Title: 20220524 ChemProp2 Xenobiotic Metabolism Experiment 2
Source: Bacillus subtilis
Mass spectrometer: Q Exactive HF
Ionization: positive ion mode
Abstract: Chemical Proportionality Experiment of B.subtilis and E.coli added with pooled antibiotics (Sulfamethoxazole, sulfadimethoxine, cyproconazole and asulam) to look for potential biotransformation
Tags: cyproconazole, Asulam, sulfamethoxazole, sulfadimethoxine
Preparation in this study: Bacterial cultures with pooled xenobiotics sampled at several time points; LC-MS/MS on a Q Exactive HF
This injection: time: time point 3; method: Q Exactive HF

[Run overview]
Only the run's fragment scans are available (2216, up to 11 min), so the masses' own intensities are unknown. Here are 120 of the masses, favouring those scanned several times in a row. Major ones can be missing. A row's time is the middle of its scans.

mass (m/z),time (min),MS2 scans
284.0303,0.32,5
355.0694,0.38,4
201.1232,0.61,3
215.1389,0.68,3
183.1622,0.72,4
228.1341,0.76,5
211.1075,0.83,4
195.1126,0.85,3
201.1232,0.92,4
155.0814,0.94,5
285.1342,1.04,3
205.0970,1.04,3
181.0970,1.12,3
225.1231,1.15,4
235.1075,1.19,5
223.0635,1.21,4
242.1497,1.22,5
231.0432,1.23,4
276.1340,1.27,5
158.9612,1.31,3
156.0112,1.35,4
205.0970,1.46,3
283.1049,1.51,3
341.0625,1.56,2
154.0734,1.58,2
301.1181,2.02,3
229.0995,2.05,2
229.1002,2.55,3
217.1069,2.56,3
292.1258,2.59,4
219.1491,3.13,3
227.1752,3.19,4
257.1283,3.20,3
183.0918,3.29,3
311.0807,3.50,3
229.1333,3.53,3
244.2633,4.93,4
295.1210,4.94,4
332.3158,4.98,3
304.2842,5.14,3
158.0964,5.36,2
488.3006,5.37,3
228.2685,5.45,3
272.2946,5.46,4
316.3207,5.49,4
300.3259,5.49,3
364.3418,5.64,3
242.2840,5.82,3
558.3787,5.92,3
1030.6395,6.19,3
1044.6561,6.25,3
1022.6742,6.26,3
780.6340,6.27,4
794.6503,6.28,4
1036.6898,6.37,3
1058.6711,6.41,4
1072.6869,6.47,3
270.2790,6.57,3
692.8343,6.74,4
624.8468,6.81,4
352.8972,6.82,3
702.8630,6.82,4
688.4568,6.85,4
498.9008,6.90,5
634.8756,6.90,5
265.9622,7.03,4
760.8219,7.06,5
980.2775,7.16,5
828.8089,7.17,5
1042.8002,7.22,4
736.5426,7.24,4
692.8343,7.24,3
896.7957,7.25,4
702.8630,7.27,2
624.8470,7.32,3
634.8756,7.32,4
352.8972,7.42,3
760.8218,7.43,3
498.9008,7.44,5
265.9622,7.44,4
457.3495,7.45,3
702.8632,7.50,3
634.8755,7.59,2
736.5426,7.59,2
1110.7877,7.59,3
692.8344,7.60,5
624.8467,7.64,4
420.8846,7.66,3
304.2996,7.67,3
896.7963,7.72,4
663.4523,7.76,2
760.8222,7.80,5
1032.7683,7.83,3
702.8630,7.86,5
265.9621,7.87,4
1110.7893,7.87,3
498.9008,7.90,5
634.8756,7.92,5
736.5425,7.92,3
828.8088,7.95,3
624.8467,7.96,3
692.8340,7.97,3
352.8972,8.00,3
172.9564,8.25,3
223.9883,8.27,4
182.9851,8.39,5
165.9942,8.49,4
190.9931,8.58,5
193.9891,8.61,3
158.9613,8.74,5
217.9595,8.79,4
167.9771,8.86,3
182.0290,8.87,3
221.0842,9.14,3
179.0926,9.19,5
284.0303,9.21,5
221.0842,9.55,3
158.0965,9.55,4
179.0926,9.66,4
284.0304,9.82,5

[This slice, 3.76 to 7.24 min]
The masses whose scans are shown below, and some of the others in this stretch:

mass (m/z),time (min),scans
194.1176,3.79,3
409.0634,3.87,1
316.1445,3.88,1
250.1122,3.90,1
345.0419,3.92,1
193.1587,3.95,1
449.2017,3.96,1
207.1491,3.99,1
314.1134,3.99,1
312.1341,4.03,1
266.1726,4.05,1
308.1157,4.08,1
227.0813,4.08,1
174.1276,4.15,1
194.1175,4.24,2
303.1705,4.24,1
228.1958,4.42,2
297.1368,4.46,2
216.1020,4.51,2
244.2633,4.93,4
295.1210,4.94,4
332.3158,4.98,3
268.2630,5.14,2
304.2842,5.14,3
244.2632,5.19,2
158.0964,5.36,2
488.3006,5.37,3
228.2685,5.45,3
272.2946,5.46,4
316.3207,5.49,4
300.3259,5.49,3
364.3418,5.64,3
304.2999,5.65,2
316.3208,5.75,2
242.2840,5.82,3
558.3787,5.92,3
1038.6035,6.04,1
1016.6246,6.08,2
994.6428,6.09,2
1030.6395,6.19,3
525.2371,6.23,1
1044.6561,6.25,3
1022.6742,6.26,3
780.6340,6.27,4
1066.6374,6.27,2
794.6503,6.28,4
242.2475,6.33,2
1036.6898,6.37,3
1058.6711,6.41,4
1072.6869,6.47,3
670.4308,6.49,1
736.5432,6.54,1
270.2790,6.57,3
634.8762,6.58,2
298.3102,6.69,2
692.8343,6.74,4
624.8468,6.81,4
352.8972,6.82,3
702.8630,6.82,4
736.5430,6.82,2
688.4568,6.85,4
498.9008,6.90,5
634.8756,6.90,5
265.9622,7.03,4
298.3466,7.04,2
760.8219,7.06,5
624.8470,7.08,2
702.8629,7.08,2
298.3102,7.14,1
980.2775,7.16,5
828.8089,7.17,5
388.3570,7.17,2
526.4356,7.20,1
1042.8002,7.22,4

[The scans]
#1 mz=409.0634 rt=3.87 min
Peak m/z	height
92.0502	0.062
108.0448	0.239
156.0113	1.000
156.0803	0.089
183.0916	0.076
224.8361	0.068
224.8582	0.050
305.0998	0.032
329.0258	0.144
[M+H]+ of C16H16N4O5S2, probably N-(4-Aminobenzenesulfonyl) Sulfamethoxazole, Cc1cc(NS(=O)(=O)c2ccc(NS(=O)(=O)c3ccc(N)cc3)cc2)no1. Confidence 0.77. Class: Benzene and substituted derivatives.
Candidates for C16H16N4O5S2 [M+H]+, with the chance of each: N-(4-Aminobenzenesulfonyl) Sulfamethoxazole, Cc1cc(NS(=O)(=O)c2ccc(NS(=O)(=O)c3ccc(N)cc3)cc2)no1: 77%; none of these: 23%
Peaks: m/z 92.0502 C6H6N+ (*c1ccc(N)cc1); m/z 108.0448 C6H6NO+; m/z 156.0113 C6H6NO2S+ (*S(=O)(=O)c1ccc(N)cc1); m/z 156.0803 C11H10N+; m/z 329.0258 C12H13N2O5S2+

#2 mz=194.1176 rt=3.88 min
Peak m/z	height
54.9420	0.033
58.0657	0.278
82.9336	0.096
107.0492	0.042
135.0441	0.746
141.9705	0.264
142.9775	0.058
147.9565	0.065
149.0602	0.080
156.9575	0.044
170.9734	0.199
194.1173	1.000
Ion C11H16NO2+, likely [M+H]+ of C11H15NO2; structure open. A better scan would help confirm this. Confidence 0.87.
Candidates for C11H15NO2 [M+H]+, with the chance of each: 1,3-Benzodioxolylbutanamine, CCC(N)Cc1ccc2c(c1)OCO2: 7%; CNC(C)Cc1cccc(C(=O)O)c1 (in silico): 3%; none of these: 90%
Peaks: m/z 58.0657 C3H8N+; m/z 107.0492 C7H7O+; m/z 135.0441 C8H7O2+; m/z 149.0602 C9H9O2+; m/z 194.1173 precursor

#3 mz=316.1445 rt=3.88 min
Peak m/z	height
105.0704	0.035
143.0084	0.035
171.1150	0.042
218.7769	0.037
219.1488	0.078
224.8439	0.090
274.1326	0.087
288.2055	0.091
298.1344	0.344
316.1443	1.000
Losses from the precursor: H2O to 298.1344. Ranked ion formulas (unconfirmed): C20H18N3O+ 0.58. Top candidate: [M+H]+ of C20H17N3O. Under C20H18N3O+: fragments: 298.1344 C20H16N3+, 105.0704 C8H9+.

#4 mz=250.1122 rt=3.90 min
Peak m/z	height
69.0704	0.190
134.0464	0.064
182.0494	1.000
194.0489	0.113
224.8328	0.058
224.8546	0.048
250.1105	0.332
[M+H]+ of C11H15N5S, probably N-(3-methylbut-2-enyl)-2-methylsulfanyl-7H-purin-6-amine, CSc1nc(NCC=C(C)C)c2[nH]cnc2n1. Confidence 0.73. Class: Imidazopyrimidines.
Candidates for C11H15N5S [M+H]+, with the chance of each: N-(3-methylbut-2-enyl)-2-methylsulfanyl-7H-purin-6-amine, CSc1nc(NCC=C(C)C)c2[nH]cnc2n1: 73%; none of these: 27%
Peaks: m/z 69.0704 C5H9+ (*CC=C(C)C); m/z 134.0464 C5H4N5+; m/z 182.0494 C6H8N5S+ (*Nc1nc(SC)nc2nc[nH]c12); m/z 194.0489 C7H8N5S+ (*CNc1nc(SC)nc2nc[nH]c12); m/z 250.1105 precursor

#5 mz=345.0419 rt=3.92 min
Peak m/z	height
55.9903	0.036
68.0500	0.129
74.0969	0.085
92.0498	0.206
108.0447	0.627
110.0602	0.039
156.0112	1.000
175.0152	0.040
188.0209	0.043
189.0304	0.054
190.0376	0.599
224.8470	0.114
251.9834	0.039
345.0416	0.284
Ion C12H14ClN4O4S+, likely [M+H]+ of C12H13ClN4O4S; structure open. Confidence 0.81. Class: Benzene and substituted derivatives.
Candidates for C12H13ClN4O4S [M+H]+, with the chance of each: COc1nc(NS(=O)(=O)c2ccc(N)cc2)c(Cl)c(OC)n1: 22%; none of these: 78%
Peaks: m/z 68.0500 C4H6N+; m/z 92.0498 C6H6N+; m/z 108.0447 C6H6NO+; m/z 156.0112 C6H6NO2S+; m/z 190.0376 C6H9ClN3O2+; m/z 345.0416 precursor

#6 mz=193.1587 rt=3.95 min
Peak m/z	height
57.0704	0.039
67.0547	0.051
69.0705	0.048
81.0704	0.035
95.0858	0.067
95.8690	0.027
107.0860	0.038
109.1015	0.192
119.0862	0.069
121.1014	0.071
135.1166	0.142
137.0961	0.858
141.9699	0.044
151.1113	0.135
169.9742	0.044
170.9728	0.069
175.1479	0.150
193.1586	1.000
Ion C13H21O+, likely [M+H]+ of C13H20O; structure open. Confidence 0.80.
Candidates for C13H20O [M+H]+, with the chance of each: Ionone, CC(=O)C=CC1C(C)=CCCC1(C)C: 42%; 3,5,5-trimethyl-6-(2-methylprop-1-enyl)cyclohex-3-en-1-one, CC(C)=CC1C(=O)CC(C)=CC1(C)C: 4%; none of these: 54%
Peaks: m/z 57.0704 C4H9+; m/z 67.0547 C5H7+; m/z 69.0705 C5H9+; m/z 81.0704 C6H9+; m/z 95.0858 C7H11+; m/z 107.0860 C8H11+; m/z 109.1015 C8H13+; m/z 119.0862 C9H11+; m/z 121.1014 C9H13+; m/z 135.1166 C10H15+; m/z 137.0961 C9H13O+; m/z 151.1113 C10H15O+; m/z 175.1479 C13H19+; m/z 193.1586 precursor

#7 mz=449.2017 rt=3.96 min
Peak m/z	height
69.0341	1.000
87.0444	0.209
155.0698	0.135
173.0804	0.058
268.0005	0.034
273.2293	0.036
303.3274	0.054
[M+H]+ of C20H32O11, probably CC(O)CC(=O)OC(C)CC(=O)OC(C)CC(=O)OC(C)CC(=O)OC(C)CC(=O)O. Confidence 0.77. Class: Carboxylic acids and derivatives.
Candidates for C20H32O11 [M+H]+, with the chance of each: CC(O)CC(=O)OC(C)CC(=O)OC(C)CC(=O)OC(C)CC(=O)OC(C)CC(=O)O: 77%; none of these: 23%
Peaks: m/z 69.0341 C4H5O+; m/z 87.0444 C4H7O2+; m/z 155.0698 C8H11O3+; m/z 173.0804 C8H13O4+

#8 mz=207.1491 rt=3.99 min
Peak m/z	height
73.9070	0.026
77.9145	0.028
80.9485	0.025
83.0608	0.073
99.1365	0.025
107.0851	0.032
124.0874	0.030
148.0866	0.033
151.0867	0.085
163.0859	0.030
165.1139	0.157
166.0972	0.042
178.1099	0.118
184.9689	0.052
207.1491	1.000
Ion formula probably C12H19N2O+.

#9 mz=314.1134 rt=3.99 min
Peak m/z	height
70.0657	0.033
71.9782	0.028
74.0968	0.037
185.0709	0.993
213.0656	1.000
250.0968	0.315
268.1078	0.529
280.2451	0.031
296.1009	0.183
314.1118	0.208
Tentatively CC(O)C(NC(=O)c1cc2c(cn1)[nH]c1ccccc12)C(=O)O (C16H15N3O4, [M+H]+). Confidence 0.65.
Candidates for C16H15N3O4 [M+H]+, with the chance of each: CC(O)C(NC(=O)c1cc2c(cn1)[nH]c1ccccc12)C(=O)O: 65%; none of these: 35%
Peaks: m/z 185.0709 C11H9N2O+; m/z 213.0656 C12H9N2O2+; m/z 250.0968 C15H12N3O+; m/z 268.1078 C15H14N3O2+; m/z 314.1118 precursor

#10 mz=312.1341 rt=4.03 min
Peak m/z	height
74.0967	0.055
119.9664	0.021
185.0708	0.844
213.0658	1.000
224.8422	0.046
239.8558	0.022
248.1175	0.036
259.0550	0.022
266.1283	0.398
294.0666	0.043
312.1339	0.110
[M+H]+ of C17H17N3O3, probably CC(C)C(NC(=O)c1cc2c(cn1)[nH]c1ccccc12)C(=O)O. Confidence 0.76.
Candidates for C17H17N3O3 [M+H]+, with the chance of each: CC(C)C(NC(=O)c1cc2c(cn1)[nH]c1ccccc12)C(=O)O: 76%; none of these: 24%
Peaks: m/z 185.0708 C11H9N2O+; m/z 213.0658 C12H9N2O2+; m/z 266.1283 C16H16N3O+; m/z 312.1339 precursor

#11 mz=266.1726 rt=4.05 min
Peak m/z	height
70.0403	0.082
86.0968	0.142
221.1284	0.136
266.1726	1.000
Composition C13H25NNaO3+; not identified further. Another ion of the same compound would help confirm this.

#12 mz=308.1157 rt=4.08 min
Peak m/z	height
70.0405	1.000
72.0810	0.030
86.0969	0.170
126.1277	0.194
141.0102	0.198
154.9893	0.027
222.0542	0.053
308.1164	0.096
Ion C15H19ClN3O2+, likely [M+H]+ of C15H18ClN3O2; structure open. Confidence 0.86.
Peaks: m/z 86.0969 C5H12N+; m/z 126.1277 C8H16N+; m/z 141.0102 C7H6ClO+; m/z 308.1164 precursor

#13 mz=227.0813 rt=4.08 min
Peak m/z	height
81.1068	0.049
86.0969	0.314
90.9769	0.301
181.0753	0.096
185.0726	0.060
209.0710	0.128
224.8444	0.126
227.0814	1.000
Composition C13H11N2O2+; not identified further. May be an in-source fragment.

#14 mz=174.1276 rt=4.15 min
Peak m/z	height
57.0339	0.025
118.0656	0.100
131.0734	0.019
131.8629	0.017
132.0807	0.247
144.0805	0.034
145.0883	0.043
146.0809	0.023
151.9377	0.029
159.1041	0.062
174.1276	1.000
[M+H]+ of C12H15N, probably 2,2,4-Trimethyl-1,2-dihydroquinoline, CC1=CC(C)(C)Nc2ccccc21. Confidence 0.75.
Candidates for C12H15N [M+H]+, with the chance of each: 2,2,4-Trimethyl-1,2-dihydroquinoline, CC1=CC(C)(C)Nc2ccccc21: 75%; none of these: 25%
Peaks: m/z 118.0656 C8H8N+; m/z 132.0807 C9H10N+; m/z 144.0805 C10H10N+; m/z 145.0883 C10H11N+•; m/z 159.1041 C11H13N+•; m/z 174.1276 precursor

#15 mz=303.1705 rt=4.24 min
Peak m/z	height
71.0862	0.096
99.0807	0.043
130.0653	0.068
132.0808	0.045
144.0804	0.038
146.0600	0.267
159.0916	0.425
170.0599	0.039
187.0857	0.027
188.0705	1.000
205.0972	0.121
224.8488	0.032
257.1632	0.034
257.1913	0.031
Ion C17H23N2O3+, likely [M+H]+ of C17H22N2O3; structure open. Confidence 1.00. Class: Carboxylic acids and derivatives.
Candidates for C17H22N2O3 [M+H]+, with the chance of each: 2-(hexanoylamino)-3-(1H-indol-3-yl)propanoic acid, CCCCCC(=O)NC(Cc1c[nH]c2ccccc12)C(=O)O (in silico): 9%; 3-(1H-indol-3-yl)-2-(3-methylpentanoylamino)propanoic acid, CCC(C)CC(=O)NC(Cc1c[nH]c2ccccc12)C(=O)O: 8%; CC(C)C(C)C(=O)NC(Cc1c[nH]c2ccccc12)C(=O)O: 7%; none of these: 76%
Peaks: m/z 71.0862 C5H11+; m/z 99.0807 C6H11O+; m/z 130.0653 C9H8N+; m/z 132.0808 C9H10N+; m/z 146.0600 C9H8NO+; m/z 159.0916 C10H11N2+; m/z 188.0705 C11H10NO2+; m/z 205.0972 C11H13N2O2+

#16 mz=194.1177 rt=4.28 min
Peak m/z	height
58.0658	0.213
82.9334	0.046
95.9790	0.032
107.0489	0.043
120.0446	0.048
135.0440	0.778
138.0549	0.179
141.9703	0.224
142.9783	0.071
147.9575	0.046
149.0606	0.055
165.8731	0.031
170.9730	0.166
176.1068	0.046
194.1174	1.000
Ion C11H16NO2+, likely [M+H]+ of C11H15NO2; structure open. A better scan would help confirm this. Confidence 0.85.
Peaks: m/z 58.0658 C3H8N+; m/z 107.0489 C7H7O+; m/z 120.0446 C7H6NO+; m/z 135.0440 C8H7O2+; m/z 138.0549 C7H8NO2+; m/z 149.0606 C9H9O2+; m/z 176.1068 C11H14NO+; m/z 194.1174 precursor

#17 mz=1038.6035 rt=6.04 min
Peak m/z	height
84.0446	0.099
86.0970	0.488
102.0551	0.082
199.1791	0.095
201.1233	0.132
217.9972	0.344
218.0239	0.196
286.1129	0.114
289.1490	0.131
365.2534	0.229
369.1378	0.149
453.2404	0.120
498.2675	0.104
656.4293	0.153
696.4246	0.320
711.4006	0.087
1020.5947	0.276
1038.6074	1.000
Losses from the precursor: H2O to 1020.5947. Fragments with one fitting formula: 102.0551 C4H8NO2+, 86.0970 C5H12N+, 84.0446 C4H6NO+.

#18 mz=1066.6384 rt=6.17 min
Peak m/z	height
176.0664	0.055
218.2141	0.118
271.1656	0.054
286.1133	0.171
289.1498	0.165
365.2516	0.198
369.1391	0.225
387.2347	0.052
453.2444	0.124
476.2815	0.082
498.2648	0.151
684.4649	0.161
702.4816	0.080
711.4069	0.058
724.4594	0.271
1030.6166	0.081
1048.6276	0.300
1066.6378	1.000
Losses from the precursor: H2O to 1048.6276, 2 H2O to 1030.6166.

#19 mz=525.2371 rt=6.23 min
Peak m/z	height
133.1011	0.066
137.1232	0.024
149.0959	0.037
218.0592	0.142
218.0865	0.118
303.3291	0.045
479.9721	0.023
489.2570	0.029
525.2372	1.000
Fragments with one fitting formula: 149.0959 C10H13O+, 133.1011 C10H13+.

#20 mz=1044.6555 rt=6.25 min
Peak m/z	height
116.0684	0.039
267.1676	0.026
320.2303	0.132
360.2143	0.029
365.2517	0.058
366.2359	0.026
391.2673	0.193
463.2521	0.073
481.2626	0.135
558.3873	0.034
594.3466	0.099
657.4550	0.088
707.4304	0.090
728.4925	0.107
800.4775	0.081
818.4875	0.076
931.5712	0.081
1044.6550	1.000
Putatively Surfactin B (C52H91N7O13, [M+Na]+): CC(C)CCCCCCCCC1CC(=O)NC(CCC(=O)O)C(=O)NC(CC(C)C)C(=O)NC(CC(C)C)C(=O)NC(C(C)C)C(=O)NC(CC(=O)O)C(=O)NC(CC(C)C)C(=O)NC(CC(C)C)C(=O)O1 Branching and double-bond position are not determined by this spectrum. Class: Organic acids and derivatives > Peptidomimetics.
Peaks: m/z 267.1676 C12H24N2NaO3+; m/z 931.5712 C46H80N6NaO12+; m/z 1044.6550 precursor

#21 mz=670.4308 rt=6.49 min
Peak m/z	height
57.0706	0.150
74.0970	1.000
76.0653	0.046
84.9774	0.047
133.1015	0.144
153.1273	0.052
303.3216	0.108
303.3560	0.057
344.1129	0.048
Fragments with one fitting formula: 153.1273 C10H17O+, 133.1015 C10H13+, 74.0970 C4H12N+.

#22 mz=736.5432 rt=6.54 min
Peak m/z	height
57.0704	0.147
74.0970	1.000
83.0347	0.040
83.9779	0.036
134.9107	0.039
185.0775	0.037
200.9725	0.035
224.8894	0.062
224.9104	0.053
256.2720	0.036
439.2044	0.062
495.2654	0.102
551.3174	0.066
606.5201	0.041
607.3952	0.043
Fragments with one fitting formula: 74.0970 C4H12N+, 57.0704 C4H9+.

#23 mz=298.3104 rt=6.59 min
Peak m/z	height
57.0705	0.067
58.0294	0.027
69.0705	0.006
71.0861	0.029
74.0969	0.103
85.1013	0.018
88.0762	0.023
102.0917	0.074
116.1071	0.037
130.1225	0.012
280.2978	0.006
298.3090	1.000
Tentatively N,N-diethylpentadecanamide, CCCCCCCCCCCCCCC(=O)N(CC)CC or a related isomer (C19H39NO, [M+H]+). Confidence 0.51. Class: Fatty Acyls.
Candidates for C19H39NO [M+H]+, with the chance of each: N,N-diethylpentadecanamide, CCCCCCCCCCCCCCC(=O)N(CC)CC: 38%; none of these: 62%
Peaks: m/z 57.0705 C4H9+; m/z 58.0294 C2H4NO+; m/z 69.0705 C5H9+; m/z 71.0861 C5H11+; m/z 74.0969 C4H12N+; m/z 85.1013 C6H13+; m/z 88.0762 C4H10NO+; m/z 102.0917 C5H12NO+; m/z 116.1071 C6H14NO+; m/z 130.1225 C7H16NO+; m/z 298.3090 precursor

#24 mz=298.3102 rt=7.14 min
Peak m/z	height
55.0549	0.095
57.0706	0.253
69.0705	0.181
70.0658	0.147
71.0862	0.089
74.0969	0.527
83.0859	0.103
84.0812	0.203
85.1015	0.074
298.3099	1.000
Ion C19H40NO+, likely [M+H]+ of C19H39NO; structure open. Confidence 0.86.
Peaks: m/z 55.0549 C4H7+; m/z 57.0706 C4H9+; m/z 69.0705 C5H9+; m/z 70.0658 C4H8N+; m/z 71.0862 C5H11+; m/z 74.0969 C4H12N+; m/z 83.0859 C6H11+; m/z 84.0812 C5H10N+; m/z 85.1015 C6H13+; m/z 298.3099 precursor

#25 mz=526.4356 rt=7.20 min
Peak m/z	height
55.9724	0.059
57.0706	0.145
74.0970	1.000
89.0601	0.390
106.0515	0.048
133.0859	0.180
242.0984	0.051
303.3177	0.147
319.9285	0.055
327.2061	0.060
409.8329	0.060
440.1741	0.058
Fragments with one fitting formula: 133.0859 C6H13O3+, 89.0601 C4H9O2+, 74.0970 C4H12N+.

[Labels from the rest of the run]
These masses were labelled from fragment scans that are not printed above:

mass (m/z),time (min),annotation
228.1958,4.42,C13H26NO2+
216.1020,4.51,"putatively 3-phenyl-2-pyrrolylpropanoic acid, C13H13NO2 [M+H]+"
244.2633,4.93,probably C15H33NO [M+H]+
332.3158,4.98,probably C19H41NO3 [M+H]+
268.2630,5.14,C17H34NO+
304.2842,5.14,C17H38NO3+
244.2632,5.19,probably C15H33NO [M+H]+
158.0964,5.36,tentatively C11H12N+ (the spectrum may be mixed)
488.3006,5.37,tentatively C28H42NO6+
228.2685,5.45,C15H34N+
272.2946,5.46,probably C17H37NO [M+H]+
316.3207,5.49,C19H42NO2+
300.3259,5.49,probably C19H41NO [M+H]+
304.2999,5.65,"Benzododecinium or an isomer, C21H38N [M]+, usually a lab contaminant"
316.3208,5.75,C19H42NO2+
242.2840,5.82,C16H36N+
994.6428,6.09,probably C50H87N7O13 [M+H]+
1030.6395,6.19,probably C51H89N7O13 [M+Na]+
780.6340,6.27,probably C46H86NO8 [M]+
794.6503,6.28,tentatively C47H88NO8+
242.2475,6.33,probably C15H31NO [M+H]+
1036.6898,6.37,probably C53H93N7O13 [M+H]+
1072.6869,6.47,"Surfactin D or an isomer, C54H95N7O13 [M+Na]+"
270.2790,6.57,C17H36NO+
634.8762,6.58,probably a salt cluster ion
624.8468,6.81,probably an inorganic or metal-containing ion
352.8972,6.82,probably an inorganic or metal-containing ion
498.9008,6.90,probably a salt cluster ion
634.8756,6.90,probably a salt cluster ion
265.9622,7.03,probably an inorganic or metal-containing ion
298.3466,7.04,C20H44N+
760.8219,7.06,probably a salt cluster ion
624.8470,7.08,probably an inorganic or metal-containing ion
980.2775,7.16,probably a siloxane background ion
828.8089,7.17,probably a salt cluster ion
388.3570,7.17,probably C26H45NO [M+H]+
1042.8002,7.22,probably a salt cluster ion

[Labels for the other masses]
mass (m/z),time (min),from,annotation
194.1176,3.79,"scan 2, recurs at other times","probably C11H15NO2 [M+H]+ (perhaps background, or a peak's tail)"
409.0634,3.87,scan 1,"likely N-(4-Aminobenzenesulfonyl) Sulfamethoxazole, C16H16N4O5S2 [M+H]+"
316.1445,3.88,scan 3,unlabelled
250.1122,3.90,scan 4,"likely N-(3-methylbut-2-enyl)-2-methylsulfanyl-7H-purin-6-amine, C11H15N5S [M+H]+"
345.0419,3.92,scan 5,probably C12H13ClN4O4S [M+H]+
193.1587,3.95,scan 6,probably C13H20O [M+H]+
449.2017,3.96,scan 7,"likely CC(O)CC(=O)OC(C)CC(=O)OC(C)CC(=O)OC(C)CC(=O)OC(C)CC(=O)O, C20H32O11 [M+H]+"
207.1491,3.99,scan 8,tentatively C12H19N2O+
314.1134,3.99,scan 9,"tentatively CC(O)C(NC(=O)c1cc2c(cn1)[nH]c1ccccc12)C(=O)O, C16H15N3O4 [M+H]+"
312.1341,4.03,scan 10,"likely CC(C)C(NC(=O)c1cc2c(cn1)[nH]c1ccccc12)C(=O)O, C17H17N3O3 [M+H]+"
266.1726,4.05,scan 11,probably C13H25NNaO3+
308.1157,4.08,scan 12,probably C15H18ClN3O2 [M+H]+
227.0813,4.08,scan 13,probably C13H11N2O2+
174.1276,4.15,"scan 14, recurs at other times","likely 2,2,4-Trimethyl-1,2-dihydroquinoline, C12H15N [M+H]+, usually a lab contaminant (perhaps background, or a peak's tail)"
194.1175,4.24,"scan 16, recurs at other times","probably C11H15NO2 [M+H]+ (perhaps background, or a peak's tail)"
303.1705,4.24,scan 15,probably C17H22N2O3 [M+H]+
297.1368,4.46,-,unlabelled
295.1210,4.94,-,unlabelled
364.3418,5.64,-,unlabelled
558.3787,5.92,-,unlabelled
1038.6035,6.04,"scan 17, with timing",probably [M+2Na-H]+ of the molecule that gives 994.6428 (C50H87N7O13)
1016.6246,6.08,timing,probably [M+Na]+ of the molecule that gives 994.6428 (C50H87N7O13)
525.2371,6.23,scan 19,unlabelled
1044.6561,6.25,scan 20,"putatively Surfactin B or an isomer, C52H91N7O13 [M+Na]+"
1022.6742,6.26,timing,probably [M+H]+ of the molecule that gives 1044.6561 (putatively Surfactin B or an isomer)
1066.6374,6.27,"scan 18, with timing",probably [M+2Na-H]+ of the molecule that gives 1044.6561 (putatively Surfactin B or an isomer)
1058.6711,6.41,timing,probably [M+Na]+ of the molecule that gives 1036.6898 (C53H93N7O13)
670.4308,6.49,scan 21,unlabelled
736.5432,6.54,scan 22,unlabelled
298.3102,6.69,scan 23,"tentatively N,N-diethylpentadecanamide or an isomer, C19H39NO [M+H]+, usually a lab contaminant"
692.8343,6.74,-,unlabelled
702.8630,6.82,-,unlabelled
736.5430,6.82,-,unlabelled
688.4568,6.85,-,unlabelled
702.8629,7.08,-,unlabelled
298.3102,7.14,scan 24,probably C19H39NO [M+H]+
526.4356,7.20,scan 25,unlabelled

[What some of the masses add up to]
- At 6.09 min, 3 masses probably come from one molecule, C50H87N7O13: 994.6428 [M+H]+, 1016.6246 [M+Na]+ and 1038.6035 [M+2Na-H]+.
- At 6.25 min, 3 masses probably come from one molecule, putatively Surfactin B or an isomer (C52H91N7O13): 1044.6561 [M+Na]+, 1022.6742 [M+H]+ and 1066.6374 [M+2Na-H]+.
- At 6.37 min, 2 masses probably come from one molecule, C53H93N7O13: 1036.6898 [M+H]+ and 1058.6711 [M+Na]+.